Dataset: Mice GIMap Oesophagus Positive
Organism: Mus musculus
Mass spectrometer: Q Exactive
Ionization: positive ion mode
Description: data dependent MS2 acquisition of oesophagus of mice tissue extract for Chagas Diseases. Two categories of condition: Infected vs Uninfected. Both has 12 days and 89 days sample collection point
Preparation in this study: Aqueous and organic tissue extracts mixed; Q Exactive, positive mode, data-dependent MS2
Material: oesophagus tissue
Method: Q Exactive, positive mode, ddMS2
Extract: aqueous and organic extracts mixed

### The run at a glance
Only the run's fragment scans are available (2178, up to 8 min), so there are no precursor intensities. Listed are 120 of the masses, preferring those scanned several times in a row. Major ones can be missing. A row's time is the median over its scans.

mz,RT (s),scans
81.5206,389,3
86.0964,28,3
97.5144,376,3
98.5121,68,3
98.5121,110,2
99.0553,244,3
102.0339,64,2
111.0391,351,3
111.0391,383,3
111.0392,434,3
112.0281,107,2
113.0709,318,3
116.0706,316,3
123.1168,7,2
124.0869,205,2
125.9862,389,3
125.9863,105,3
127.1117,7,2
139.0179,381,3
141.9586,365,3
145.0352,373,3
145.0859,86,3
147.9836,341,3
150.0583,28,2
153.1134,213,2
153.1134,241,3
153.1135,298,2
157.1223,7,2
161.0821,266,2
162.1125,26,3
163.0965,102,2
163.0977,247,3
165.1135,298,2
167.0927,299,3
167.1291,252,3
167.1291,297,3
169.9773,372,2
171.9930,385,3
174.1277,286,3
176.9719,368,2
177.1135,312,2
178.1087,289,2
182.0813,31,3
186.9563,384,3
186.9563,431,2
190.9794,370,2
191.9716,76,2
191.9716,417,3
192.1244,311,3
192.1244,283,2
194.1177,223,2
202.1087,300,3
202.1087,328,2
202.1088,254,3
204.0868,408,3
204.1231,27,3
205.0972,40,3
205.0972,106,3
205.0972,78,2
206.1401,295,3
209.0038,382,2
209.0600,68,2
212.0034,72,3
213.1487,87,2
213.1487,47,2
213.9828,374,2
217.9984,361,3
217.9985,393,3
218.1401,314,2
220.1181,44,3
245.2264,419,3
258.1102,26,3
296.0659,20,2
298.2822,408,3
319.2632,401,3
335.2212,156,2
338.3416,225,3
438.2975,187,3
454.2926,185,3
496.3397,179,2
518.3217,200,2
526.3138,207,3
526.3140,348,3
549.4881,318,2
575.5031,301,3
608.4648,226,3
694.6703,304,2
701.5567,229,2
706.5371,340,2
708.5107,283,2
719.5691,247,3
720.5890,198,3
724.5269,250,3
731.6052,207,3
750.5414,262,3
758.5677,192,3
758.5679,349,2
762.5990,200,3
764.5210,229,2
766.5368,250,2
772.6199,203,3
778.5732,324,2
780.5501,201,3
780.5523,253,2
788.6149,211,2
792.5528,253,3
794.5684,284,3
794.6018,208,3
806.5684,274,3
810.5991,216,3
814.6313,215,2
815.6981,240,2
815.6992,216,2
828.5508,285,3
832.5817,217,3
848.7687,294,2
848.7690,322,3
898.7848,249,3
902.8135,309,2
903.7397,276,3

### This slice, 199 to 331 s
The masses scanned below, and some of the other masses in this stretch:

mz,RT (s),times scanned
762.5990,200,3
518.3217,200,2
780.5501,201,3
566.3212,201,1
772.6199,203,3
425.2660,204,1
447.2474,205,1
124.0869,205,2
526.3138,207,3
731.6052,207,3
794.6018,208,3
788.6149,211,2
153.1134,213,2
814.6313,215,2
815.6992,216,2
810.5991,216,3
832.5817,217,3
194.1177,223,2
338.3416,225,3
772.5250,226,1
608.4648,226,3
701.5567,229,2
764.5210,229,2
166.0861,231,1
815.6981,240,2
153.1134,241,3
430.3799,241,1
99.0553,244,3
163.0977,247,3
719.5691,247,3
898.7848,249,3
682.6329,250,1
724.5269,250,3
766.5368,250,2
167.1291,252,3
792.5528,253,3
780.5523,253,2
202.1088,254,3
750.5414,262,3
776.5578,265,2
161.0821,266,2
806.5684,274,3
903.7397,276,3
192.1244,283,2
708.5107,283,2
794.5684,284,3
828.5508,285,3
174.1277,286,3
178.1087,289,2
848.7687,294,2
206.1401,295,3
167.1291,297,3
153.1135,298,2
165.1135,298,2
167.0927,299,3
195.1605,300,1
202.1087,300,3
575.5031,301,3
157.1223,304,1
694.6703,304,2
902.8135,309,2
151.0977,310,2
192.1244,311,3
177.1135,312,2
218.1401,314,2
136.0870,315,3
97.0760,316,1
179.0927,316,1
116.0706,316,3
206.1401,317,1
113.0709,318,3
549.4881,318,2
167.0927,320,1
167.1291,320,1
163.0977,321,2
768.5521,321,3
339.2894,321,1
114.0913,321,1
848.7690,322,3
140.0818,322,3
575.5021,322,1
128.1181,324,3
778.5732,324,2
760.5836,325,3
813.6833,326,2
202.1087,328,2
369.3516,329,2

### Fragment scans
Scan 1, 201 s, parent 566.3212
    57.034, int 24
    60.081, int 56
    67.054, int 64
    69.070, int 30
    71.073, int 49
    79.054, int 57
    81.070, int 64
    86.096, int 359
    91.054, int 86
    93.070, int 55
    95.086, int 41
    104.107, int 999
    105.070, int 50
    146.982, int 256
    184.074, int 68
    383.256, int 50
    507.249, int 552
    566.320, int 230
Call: Tentatively the lipid LPC 20:4 (C28H50NO7P, [M+Na]+). Confidence 0.55.
Peak assignments:
566.320 precursor
507.249 C25H41NaO7P+
146.982 C2H5NaO4P+
105.070 C8H9+
104.107 C5H14NO+
95.086 C7H11+
93.070 C7H9+
91.054 C7H7+
86.096 C5H12N+
81.070 C6H9+
79.054 C6H7+
67.054 C5H7+
60.081 C3H10N+

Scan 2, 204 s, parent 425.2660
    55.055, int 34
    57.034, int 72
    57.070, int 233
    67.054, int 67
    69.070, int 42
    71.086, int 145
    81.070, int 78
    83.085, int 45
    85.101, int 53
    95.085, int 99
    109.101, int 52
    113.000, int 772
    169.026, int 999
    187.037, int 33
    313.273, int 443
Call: [M+H]+ of C20H41O7P; a weak lead is CCCCCCCCCCCCCCCC(=O)OCC(O)COP(=O)(O)OC or something close to it. Confidence 0.68.
Peak assignments:
313.273 C19H37O3+
169.026 C4H10O5P+
113.000 CH6O4P+
109.101 C8H13+
95.085 C7H11+
85.101 C6H13+
83.085 C6H11+
81.070 C6H9+
71.086 C5H11+
69.070 C5H9+
67.054 C5H7+
57.070 C4H9+
57.034 C3H5O+

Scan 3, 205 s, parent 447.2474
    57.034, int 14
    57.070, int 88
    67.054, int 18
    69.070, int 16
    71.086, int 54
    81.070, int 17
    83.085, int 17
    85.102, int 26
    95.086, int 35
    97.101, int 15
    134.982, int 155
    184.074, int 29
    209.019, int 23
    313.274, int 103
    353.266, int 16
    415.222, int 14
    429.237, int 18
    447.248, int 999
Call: Elutes with scan 2, and together they fit one molecule, C20H41O7P, as [M+H]+ there and [M+Na]+ here. [M+Na]+ of C20H41O7P; a weak lead is CCCCCCCCCCCCCCCC(=O)OCC(O)COP(=O)(O)OC or something close to it. Confidence 0.52. Likely class: Glycerophospholipids.
Peak assignments:
447.248 precursor
429.237 C20H39NaO6P+
415.222 C19H37NaO6P+
353.266 C19H38NaO4+
313.274 C19H37O3+
209.019 C4H11NaO6P+
134.982 CH5NaO4P+
97.101 C7H13+
95.086 C7H11+
85.102 C6H13+
83.085 C6H11+
81.070 C6H9+
71.086 C5H11+
69.070 C5H9+
67.054 C5H7+
57.070 C4H9+
57.034 C3H5O+

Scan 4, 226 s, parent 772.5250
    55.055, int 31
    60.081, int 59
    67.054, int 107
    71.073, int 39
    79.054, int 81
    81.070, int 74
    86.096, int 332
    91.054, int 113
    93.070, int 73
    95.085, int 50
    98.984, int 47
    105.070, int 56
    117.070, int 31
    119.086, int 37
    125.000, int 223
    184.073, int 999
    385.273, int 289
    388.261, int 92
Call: Tentative composition C45H75NO7P+. This ion alone may not settle the call. Confidence 0.54.
Peak assignments:
388.261 C20H39NO4P+
385.273 C25H37O3+
184.073 C5H15NO4P+
125.000 C2H6O4P+
105.070 C8H9+
98.984 H4O4P+
95.085 C7H11+
93.070 C7H9+
91.054 C7H7+
86.096 C5H12N+
81.070 C6H9+
79.054 C6H7+
67.054 C5H7+
60.081 C3H10N+

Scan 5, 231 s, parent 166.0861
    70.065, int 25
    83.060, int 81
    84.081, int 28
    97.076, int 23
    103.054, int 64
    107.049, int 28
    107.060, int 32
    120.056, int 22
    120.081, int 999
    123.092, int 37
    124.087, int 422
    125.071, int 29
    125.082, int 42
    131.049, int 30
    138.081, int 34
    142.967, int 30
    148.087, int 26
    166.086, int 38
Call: Likely Phenylalanine, NC(Cc1ccccc1)C(=O)O (C9H11NO2, [M+H]+). Confidence 0.89. Likely class: Carboxylic acids and derivatives.
Ranked candidates for C9H11NO2 [M+H]+:
Phenylalanine, NC(Cc1ccccc1)C(=O)O, p=89%
none of these, p=11%
Peak assignments:
166.086 precursor
120.081 C8H10N+ phenylalanine immonium
103.054 C8H7+

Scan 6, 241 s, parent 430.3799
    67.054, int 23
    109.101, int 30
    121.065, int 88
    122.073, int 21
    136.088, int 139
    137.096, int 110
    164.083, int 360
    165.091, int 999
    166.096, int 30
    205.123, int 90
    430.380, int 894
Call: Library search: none. Formula: undetermined. By mass alone: 137.096 C9H13O+, 121.065 C8H9O+.

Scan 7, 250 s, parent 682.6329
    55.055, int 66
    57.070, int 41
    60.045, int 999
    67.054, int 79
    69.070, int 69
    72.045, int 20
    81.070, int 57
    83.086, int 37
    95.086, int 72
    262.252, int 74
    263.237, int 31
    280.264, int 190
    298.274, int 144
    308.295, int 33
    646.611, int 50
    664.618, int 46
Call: Ion C42H84NO5+, likely [M+H]+ of C42H83NO5; structure open. Confidence 0.99. Likely class: Sphingolipids.
Peak assignments:
298.274 C18H36NO2+
280.264 C18H34NO+
262.252 C18H32N+
95.086 C7H11+
81.070 C6H9+
69.070 C5H9+
67.054 C5H7+
60.045 C2H6NO+
57.070 C4H9+
55.055 C4H7+

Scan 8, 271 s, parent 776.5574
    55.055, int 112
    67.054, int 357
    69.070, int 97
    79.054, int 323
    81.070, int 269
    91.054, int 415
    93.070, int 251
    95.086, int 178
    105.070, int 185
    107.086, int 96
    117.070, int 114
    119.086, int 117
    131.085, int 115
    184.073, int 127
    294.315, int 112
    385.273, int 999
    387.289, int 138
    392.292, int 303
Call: Tentative composition C45H79NO7P+. Confidence 0.85. Likely class: Glycerophospholipids.
Peak assignments:
392.292 C20H43NO4P+
387.289 C25H39O3+
385.273 C25H37O3+
294.315 C20H40N+
184.073 C5H15NO4P+
131.085 C10H11+
119.086 C9H11+
117.070 C9H9+
107.086 C8H11+
105.070 C8H9+
95.086 C7H11+
93.070 C7H9+
91.054 C7H7+
81.070 C6H9+
79.054 C6H7+
69.070 C5H9+
67.054 C5H7+
55.055 C4H7+

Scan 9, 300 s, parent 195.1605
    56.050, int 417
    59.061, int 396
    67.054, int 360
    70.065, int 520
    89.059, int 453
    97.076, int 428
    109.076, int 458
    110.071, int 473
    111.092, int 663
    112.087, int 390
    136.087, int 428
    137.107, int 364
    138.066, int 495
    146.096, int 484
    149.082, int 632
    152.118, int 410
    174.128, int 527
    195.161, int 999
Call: Tentative composition C10H19N4+. This scan alone may not settle the call. Confidence 0.73.
Peak assignments:
195.161 precursor
152.118 C8H14N3+
137.107 C8H13N2+
136.087 C7H10N3+
112.087 C5H10N3+
111.092 C6H11N2+
110.071 C5H8N3+
109.076 C6H9N2+
97.076 C5H9N2+
70.065 C4H8N+
67.054 C5H7+
59.061 C2H7N2+
56.050 C3H6N+

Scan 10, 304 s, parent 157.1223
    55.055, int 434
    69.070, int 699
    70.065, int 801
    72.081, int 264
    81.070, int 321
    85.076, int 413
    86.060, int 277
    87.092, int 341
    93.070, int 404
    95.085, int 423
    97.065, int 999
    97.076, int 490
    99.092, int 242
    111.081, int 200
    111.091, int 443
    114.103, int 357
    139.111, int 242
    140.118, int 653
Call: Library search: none. Formula: undetermined. Losses from the precursor: H2O to 139.111, C2H6O to 111.081. By mass alone: 140.118 C7H14N3+, 139.111 C9H15O+, 114.103 C5H12N3+, 111.091 C6H11N2+, 99.092 C5H11N2+, 97.076 C5H9N2+, 97.065 C6H9O+, 95.085 C7H11+, 87.092 C4H11N2+, 86.060 C4H8NO+, 85.076 C4H9N2+, 81.070 C6H9+, 69.070 C5H9+, 55.055 C4H7+.

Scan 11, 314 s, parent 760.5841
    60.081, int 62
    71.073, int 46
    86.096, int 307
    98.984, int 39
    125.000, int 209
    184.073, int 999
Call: Level 3: PC 34:1 | C42H82NO8P | [M+H]+.
Peak assignments:
184.073 C5H15NO4P+
125.000 C2H6O4P+
86.096 C5H12N+
60.081 C3H10N+

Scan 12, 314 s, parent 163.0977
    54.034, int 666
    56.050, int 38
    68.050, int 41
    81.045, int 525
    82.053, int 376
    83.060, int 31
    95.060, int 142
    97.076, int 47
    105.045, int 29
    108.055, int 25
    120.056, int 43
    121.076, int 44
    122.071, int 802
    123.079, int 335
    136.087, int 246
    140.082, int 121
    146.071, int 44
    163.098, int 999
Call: Ion formula C8H11N4+; adduct and structure open. Confidence 1.00.
Peak assignments:
163.098 precursor
146.071 C8H8N3+
136.087 C7H10N3+
123.079 C6H9N3+•
122.071 C6H8N3+
121.076 C7H9N2+
120.056 C6H6N3+
97.076 C5H9N2+
95.060 C5H7N2+
81.045 C4H5N2+
68.050 C4H6N+
56.050 C3H6N+
54.034 C3H4N+

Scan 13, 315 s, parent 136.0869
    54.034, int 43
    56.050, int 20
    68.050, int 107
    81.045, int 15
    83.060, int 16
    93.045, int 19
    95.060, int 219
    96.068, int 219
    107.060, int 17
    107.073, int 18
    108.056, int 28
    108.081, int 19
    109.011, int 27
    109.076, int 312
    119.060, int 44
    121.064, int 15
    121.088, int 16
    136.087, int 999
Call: Ion formula C7H10N3+; adduct and structure open. Confidence 1.00.
Peak assignments:
136.087 precursor
119.060 C7H7N2+
109.076 C6H9N2+
108.056 C5H6N3+
107.060 C6H7N2+
95.060 C5H7N2+
93.045 C5H5N2+
83.060 C4H7N2+
81.045 C4H5N2+
68.050 C4H6N+
56.050 C3H6N+
54.034 C3H4N+

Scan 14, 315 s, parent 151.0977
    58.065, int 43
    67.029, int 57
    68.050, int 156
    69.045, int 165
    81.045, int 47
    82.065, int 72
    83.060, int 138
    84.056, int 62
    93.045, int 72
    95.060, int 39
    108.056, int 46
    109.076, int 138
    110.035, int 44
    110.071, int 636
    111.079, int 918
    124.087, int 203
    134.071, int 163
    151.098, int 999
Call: Ion formula C7H11N4+; adduct and structure open. Confidence 0.99.
Peak assignments:
151.098 precursor
134.071 C7H8N3+
124.087 C6H10N3+
110.071 C5H8N3+
109.076 C6H9N2+
108.056 C5H6N3+
95.060 C5H7N2+
93.045 C5H5N2+
84.056 C3H6N3+
83.060 C4H7N2+
82.065 C5H8N+
81.045 C4H5N2+
69.045 C3H5N2+
68.050 C4H6N+
67.029 C3H3N2+
58.065 C3H8N+

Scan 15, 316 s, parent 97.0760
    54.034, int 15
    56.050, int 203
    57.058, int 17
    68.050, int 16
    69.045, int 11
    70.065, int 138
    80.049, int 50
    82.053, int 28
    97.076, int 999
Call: Ion formula C5H9N2+; adduct and structure open. Confidence 1.00.
Peak assignments:
97.076 precursor
80.049 C5H6N+
70.065 C4H8N+
69.045 C3H5N2+
68.050 C4H6N+
56.050 C3H6N+
54.034 C3H4N+

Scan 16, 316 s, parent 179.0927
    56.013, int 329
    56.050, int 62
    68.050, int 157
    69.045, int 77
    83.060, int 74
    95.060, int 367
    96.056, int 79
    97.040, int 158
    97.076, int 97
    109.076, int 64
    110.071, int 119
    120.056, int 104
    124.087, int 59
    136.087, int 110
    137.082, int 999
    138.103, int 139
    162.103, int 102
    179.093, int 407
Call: Ion formula C8H11N4O+; adduct and structure open. Confidence 0.97.
Peak assignments:
179.093 precursor
137.082 C6H9N4+
136.087 C7H10N3+
124.087 C6H10N3+
120.056 C6H6N3+
110.071 C5H8N3+
109.076 C6H9N2+
97.076 C5H9N2+
97.040 C4H5N2O+
96.056 C4H6N3+
95.060 C5H7N2+
83.060 C4H7N2+
69.045 C3H5N2+
68.050 C4H6N+
56.050 C3H6N+
56.013 C2H2NO+

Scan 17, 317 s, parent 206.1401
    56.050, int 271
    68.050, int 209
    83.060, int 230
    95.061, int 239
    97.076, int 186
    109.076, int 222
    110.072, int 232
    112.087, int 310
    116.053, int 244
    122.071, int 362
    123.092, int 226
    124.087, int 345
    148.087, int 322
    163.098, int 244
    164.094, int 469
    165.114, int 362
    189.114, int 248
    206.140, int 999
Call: Tentative composition C10H16N5+. Confidence 0.80.
Peak assignments:
206.140 precursor
189.114 C10H13N4+
165.114 C8H13N4+
164.094 C7H10N5+
163.098 C8H11N4+
148.087 C8H10N3+
124.087 C6H10N3+
123.092 C7H11N2+
122.071 C6H8N3+
112.087 C5H10N3+
110.072 C5H8N3+
109.076 C6H9N2+
97.076 C5H9N2+
95.061 C5H7N2+
83.060 C4H7N2+
68.050 C4H6N+
56.050 C3H6N+

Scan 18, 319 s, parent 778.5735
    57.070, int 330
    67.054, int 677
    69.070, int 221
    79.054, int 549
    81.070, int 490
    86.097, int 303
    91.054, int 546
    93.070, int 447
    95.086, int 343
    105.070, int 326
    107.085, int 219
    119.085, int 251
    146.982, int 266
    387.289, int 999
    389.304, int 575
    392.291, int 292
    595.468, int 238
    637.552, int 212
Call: Ion formula C45H81NO7P+; adduct and structure open. Confidence 1.00.
Peak assignments:
595.468 C32H68O7P+
392.291 C20H43NO4P+
389.304 C25H41O3+
387.289 C25H39O3+
119.085 C9H11+
107.085 C8H11+
105.070 C8H9+
95.086 C7H11+
93.070 C7H9+
91.054 C7H7+
86.097 C5H12N+
81.070 C6H9+
79.054 C6H7+
69.070 C5H9+
67.054 C5H7+
57.070 C4H9+

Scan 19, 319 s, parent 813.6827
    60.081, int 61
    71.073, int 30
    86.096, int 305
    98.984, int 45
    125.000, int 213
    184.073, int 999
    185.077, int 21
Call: Lipid: SM 42:2;O2 (C47H93N2O6P, [M+H]+).
Peak assignments:
184.073 C5H15NO4P+
125.000 C2H6O4P+
98.984 H4O4P+
86.096 C5H12N+
60.081 C3H10N+

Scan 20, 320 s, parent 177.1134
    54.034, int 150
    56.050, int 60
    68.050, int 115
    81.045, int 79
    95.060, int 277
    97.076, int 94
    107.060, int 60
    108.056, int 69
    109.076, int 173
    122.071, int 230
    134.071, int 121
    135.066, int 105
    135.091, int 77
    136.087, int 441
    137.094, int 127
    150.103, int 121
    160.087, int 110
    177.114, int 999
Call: Ion formula C9H13N4+; adduct and structure open. Confidence 1.00.
Peak assignments:
177.114 precursor
160.087 C9H10N3+
150.103 C8H12N3+
137.094 C7H11N3+•
136.087 C7H10N3+
135.091 C8H11N2+
135.066 C6H7N4+
134.071 C7H8N3+
122.071 C6H8N3+
109.076 C6H9N2+
108.056 C5H6N3+
107.060 C6H7N2+
97.076 C5H9N2+
95.060 C5H7N2+
81.045 C4H5N2+
68.050 C4H6N+
56.050 C3H6N+
54.034 C3H4N+

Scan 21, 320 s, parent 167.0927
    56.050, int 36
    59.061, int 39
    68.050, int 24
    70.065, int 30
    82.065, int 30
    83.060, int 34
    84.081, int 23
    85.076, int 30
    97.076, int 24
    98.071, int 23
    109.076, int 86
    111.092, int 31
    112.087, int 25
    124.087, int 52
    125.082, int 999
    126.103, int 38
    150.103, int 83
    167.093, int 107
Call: Ion C7H11N4O+, likely [M+H]+ of C7H10N4O; structure open. Confidence 0.93. Likely class: Organonitrogen compounds.
Ranked candidates for C7H10N4O [M+H]+:
CC(=O)Nc1nc(C)nc(C)n1 (in silico), p=6%
CC(=O)Nc1nnc(C)c(C)n1 (in silico), p=5%
N-[6-(methylamino)pyrimidin-4-yl]acetamide, CNc1cc(NC(C)=O)ncn1, p=4%
none of these, p=85%
Peak assignments:
167.093 precursor
125.082 C5H9N4+
124.087 C6H10N3+
109.076 C6H9N2+

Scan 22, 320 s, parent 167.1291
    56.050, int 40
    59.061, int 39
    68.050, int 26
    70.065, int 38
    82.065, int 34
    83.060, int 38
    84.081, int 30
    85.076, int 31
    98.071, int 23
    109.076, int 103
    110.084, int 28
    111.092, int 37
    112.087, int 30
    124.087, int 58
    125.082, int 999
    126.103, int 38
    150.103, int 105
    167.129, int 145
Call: Ion formula C8H15N4+; adduct and structure open. Confidence 1.00.
Peak assignments:
167.129 precursor
150.103 C8H12N3+
125.082 C5H9N4+
124.087 C6H10N3+
109.076 C6H9N2+
56.050 C3H6N+

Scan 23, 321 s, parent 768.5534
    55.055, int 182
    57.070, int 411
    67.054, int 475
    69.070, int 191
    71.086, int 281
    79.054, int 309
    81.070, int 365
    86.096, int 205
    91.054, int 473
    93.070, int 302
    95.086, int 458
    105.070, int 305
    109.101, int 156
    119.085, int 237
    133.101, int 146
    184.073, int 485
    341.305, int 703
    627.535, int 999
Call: Ion formula C43H79NO8P+; adduct and structure open. Confidence 1.00. Likely class: Glycerophospholipids.
Peak assignments:
627.535 C41H71O4+
341.305 C21H41O3+
184.073 C5H15NO4P+
133.101 C10H13+
119.085 C9H11+
109.101 C8H13+
105.070 C8H9+
95.086 C7H11+
93.070 C7H9+
91.054 C7H7+
86.096 C5H12N+
81.070 C6H9+
79.054 C6H7+
71.086 C5H11+
69.070 C5H9+
67.054 C5H7+
57.070 C4H9+
55.055 C4H7+

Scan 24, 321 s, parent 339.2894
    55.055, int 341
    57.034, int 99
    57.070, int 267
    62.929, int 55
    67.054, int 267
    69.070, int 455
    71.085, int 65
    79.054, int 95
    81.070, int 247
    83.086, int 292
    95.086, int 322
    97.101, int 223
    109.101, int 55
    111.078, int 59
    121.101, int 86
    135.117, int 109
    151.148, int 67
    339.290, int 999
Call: Ion formula C21H39O3+; adduct and structure open. May be an in-source fragment. Confidence 1.00.
Peak assignments:
339.290 precursor
151.148 C11H19+
135.117 C10H15+
121.101 C9H13+
109.101 C8H13+
97.101 C7H13+
95.086 C7H11+
83.086 C6H11+
81.070 C6H9+
79.054 C6H7+
71.085 C5H11+
69.070 C5H9+
67.054 C5H7+
57.070 C4H9+
57.034 C3H5O+
55.055 C4H7+

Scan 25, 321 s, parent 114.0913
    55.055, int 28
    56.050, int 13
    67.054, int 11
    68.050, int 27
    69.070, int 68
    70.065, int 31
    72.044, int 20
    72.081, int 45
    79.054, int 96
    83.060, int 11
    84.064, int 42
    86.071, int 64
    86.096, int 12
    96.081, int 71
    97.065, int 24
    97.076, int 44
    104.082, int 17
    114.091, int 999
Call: Ion formula C6H12NO+; adduct and structure open. Confidence 1.00.
Peak assignments:
114.091 precursor
97.065 C6H9O+
96.081 C6H10N+
86.096 C5H12N+
79.054 C6H7+
72.081 C4H10N+
72.044 C3H6NO+
70.065 C4H8N+
69.070 C5H9+
68.050 C4H6N+
67.054 C5H7+
56.050 C3H6N+
55.055 C4H7+

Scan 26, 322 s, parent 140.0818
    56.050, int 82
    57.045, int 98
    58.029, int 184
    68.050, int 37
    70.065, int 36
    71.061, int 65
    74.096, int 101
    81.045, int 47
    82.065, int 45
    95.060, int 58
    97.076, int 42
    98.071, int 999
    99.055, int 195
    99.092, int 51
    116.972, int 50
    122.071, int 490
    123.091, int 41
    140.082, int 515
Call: Ion formula C6H10N3O+; adduct and structure open. Confidence 0.99.
Peak assignments:
140.082 precursor
122.071 C6H8N3+
99.055 C4H7N2O+
98.071 C4H8N3+
97.076 C5H9N2+
95.060 C5H7N2+
82.065 C5H8N+
81.045 C4H5N2+
71.061 C3H7N2+
58.029 C2H4NO+
57.045 C2H5N2+
56.050 C3H6N+

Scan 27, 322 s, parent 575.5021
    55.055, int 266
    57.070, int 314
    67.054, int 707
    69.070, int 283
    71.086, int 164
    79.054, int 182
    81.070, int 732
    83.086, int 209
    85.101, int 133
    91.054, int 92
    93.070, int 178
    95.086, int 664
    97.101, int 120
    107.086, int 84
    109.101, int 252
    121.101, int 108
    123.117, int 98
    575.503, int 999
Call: Ion formula C37H67O4+; adduct and structure open. Confidence 1.00. Likely class: Glycerolipids.
Peak assignments:
575.503 precursor
123.117 C9H15+
121.101 C9H13+
109.101 C8H13+
107.086 C8H11+
97.101 C7H13+
95.086 C7H11+
93.070 C7H9+
91.054 C7H7+
85.101 C6H13+
83.086 C6H11+
81.070 C6H9+
79.054 C6H7+
71.086 C5H11+
69.070 C5H9+
67.054 C5H7+
57.070 C4H9+
55.055 C4H7+

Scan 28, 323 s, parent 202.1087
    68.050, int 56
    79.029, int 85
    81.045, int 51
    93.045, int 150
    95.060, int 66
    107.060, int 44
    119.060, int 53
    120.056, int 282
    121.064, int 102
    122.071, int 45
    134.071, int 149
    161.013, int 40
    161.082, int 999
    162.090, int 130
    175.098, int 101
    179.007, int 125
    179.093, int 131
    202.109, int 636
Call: Ion formula C10H12N5+; adduct and structure open. Confidence 0.99.
Peak assignments:
202.109 precursor
175.098 C9H11N4+
162.090 C8H10N4+•
161.082 C8H9N4+
134.071 C7H8N3+
122.071 C6H8N3+
121.064 C6H7N3+•
120.056 C6H6N3+
119.060 C7H7N2+
107.060 C6H7N2+
95.060 C5H7N2+
93.045 C5H5N2+
81.045 C4H5N2+
79.029 C4H3N2+
68.050 C4H6N+

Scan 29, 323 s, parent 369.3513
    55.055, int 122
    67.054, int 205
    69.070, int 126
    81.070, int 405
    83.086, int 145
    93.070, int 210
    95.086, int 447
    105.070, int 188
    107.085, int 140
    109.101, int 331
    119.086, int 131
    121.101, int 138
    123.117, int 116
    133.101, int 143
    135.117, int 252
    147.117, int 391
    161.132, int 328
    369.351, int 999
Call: Ion formula C27H45+; adduct and structure open. Confidence 1.00. Likely class: Steroids and steroid derivatives.
Peak assignments:
369.351 precursor
161.132 C12H17+
147.117 C11H15+
135.117 C10H15+
133.101 C10H13+
123.117 C9H15+
121.101 C9H13+
119.086 C9H11+
109.101 C8H13+
107.085 C8H11+
105.070 C8H9+
95.086 C7H11+
93.070 C7H9+
83.086 C6H11+
81.070 C6H9+
69.070 C5H9+
67.054 C5H7+
55.055 C4H7+

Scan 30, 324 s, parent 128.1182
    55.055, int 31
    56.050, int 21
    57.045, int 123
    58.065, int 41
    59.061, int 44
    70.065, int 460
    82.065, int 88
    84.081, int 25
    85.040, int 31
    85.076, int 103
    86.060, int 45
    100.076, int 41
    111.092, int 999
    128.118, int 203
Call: Ion C6H14N3+, likely [M+H]+ of C6H13N3; structure open. Confidence 0.90.
Ranked candidates for C6H13N3 [M+H]+:
2-(2-methyl-4,5-dihydroimidazol-1-yl)ethanamine, CC1=NCCN1CCN, p=23%
(2-methyl-1,4,5,6-tetrahydropyrimidin-6-yl)methanamine, CC1=NCCC(CN)N1, p=6%
2,6-dimethyl-1,4,5,6-tetrahydropyrimidin-4-amine, CC1=NC(N)CC(C)N1, p=4%
none of these, p=67%
Peak assignments:
128.118 precursor
111.092 C6H11N2+
85.076 C4H9N2+
82.065 C5H8N+
70.065 C4H8N+
59.061 C2H7N2+
58.065 C3H8N+
57.045 C2H5N2+

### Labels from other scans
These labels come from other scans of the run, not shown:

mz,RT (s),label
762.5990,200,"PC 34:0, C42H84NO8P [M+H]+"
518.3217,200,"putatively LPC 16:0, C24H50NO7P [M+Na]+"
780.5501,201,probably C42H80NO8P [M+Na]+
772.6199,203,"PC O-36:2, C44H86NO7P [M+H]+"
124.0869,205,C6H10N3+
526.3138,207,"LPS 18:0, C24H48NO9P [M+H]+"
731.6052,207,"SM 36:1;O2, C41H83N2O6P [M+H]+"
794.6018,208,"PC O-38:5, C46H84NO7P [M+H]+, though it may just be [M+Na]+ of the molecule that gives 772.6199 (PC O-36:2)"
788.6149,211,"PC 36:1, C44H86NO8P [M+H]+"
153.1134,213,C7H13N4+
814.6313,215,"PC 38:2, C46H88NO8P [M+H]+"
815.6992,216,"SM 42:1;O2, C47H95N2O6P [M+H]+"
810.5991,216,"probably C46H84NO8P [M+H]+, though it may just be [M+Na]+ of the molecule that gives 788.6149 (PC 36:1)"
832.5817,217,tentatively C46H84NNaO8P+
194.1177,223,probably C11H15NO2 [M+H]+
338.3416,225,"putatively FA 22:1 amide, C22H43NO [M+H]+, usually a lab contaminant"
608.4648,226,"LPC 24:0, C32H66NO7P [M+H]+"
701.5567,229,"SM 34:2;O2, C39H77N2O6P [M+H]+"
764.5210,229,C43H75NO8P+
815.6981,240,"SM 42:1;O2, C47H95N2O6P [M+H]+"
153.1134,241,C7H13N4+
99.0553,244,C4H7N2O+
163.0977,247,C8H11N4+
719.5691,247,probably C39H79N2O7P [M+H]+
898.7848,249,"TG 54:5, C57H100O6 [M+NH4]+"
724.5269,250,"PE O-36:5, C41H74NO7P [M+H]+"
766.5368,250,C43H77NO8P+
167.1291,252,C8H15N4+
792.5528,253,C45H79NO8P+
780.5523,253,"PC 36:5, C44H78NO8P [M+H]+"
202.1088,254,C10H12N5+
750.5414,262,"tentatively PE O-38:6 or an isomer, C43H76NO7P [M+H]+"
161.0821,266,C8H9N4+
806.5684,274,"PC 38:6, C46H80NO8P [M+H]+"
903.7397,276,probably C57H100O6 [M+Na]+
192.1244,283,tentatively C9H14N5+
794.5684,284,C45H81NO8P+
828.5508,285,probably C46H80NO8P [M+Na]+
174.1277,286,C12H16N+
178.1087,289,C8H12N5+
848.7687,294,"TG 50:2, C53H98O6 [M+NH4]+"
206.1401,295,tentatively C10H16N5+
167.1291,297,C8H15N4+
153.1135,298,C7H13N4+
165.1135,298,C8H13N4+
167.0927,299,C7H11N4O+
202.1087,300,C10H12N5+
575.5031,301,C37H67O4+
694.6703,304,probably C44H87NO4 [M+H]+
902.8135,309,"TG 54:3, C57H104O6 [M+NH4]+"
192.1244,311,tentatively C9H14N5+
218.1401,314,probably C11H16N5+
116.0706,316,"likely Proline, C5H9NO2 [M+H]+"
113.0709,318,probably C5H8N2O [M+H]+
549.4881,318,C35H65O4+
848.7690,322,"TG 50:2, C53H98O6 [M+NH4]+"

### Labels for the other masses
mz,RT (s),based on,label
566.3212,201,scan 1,"tentatively LPC 20:4, C28H50NO7P [M+Na]+"
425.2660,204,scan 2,"tentatively CCCCCCCCCCCCCCCC(=O)OCC(O)COP(=O)(O)OC or an isomer, C20H41O7P [M+H]+"
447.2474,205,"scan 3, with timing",probably [M+Na]+ of the molecule that gives 425.2660 (tentatively CCCCCCCCCCCCCCCC(=O)OCC(O)COP(=O)(O)OC or an isomer)
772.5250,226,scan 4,tentatively C45H75NO7P+
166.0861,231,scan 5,"likely Phenylalanine, C9H11NO2 [M+H]+"
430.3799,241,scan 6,unknown
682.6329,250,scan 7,probably C42H83NO5 [M+H]+
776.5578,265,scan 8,tentatively C45H79NO7P+
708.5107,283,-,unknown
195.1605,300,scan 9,tentatively C10H19N4+
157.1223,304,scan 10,unknown
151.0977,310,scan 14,C7H11N4+
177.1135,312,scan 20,C9H13N4+
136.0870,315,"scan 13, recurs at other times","C7H10N3+ (perhaps background, or a peak's tail)"
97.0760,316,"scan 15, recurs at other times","C5H9N2+ (perhaps background, or a peak's tail)"
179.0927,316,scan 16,C8H11N4O+
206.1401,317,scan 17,tentatively C10H16N5+
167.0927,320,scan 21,probably C7H10N4O [M+H]+
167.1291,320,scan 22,C8H15N4+
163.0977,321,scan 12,C8H11N4+
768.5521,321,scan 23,C43H79NO8P+
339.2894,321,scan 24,C21H39O3+
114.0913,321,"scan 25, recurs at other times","C6H12NO+ (perhaps background, or a peak's tail)"
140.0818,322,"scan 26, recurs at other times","C6H10N3O+ (perhaps background, or a peak's tail)"
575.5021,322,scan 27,C37H67O4+
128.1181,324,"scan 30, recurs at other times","probably C6H13N3 [M+H]+ (perhaps background, or a peak's tail)"
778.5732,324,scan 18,C45H81NO7P+
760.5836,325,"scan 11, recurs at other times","PC 34:1, C42H82NO8P [M+H]+ (perhaps background, or a peak's tail)"
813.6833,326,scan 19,"SM 42:2;O2, C47H93N2O6P [M+H]+"
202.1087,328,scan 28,C10H12N5+
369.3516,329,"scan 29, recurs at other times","C27H45+ (perhaps background, or a peak's tail)"

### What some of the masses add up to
- At 204 s, 2 masses probably come from one molecule, tentatively CCCCCCCCCCCCCCCC(=O)OCC(O)COP(=O)(O)OC or an isomer (C20H41O7P): 425.2660 [M+H]+ and 447.2474 [M+Na]+.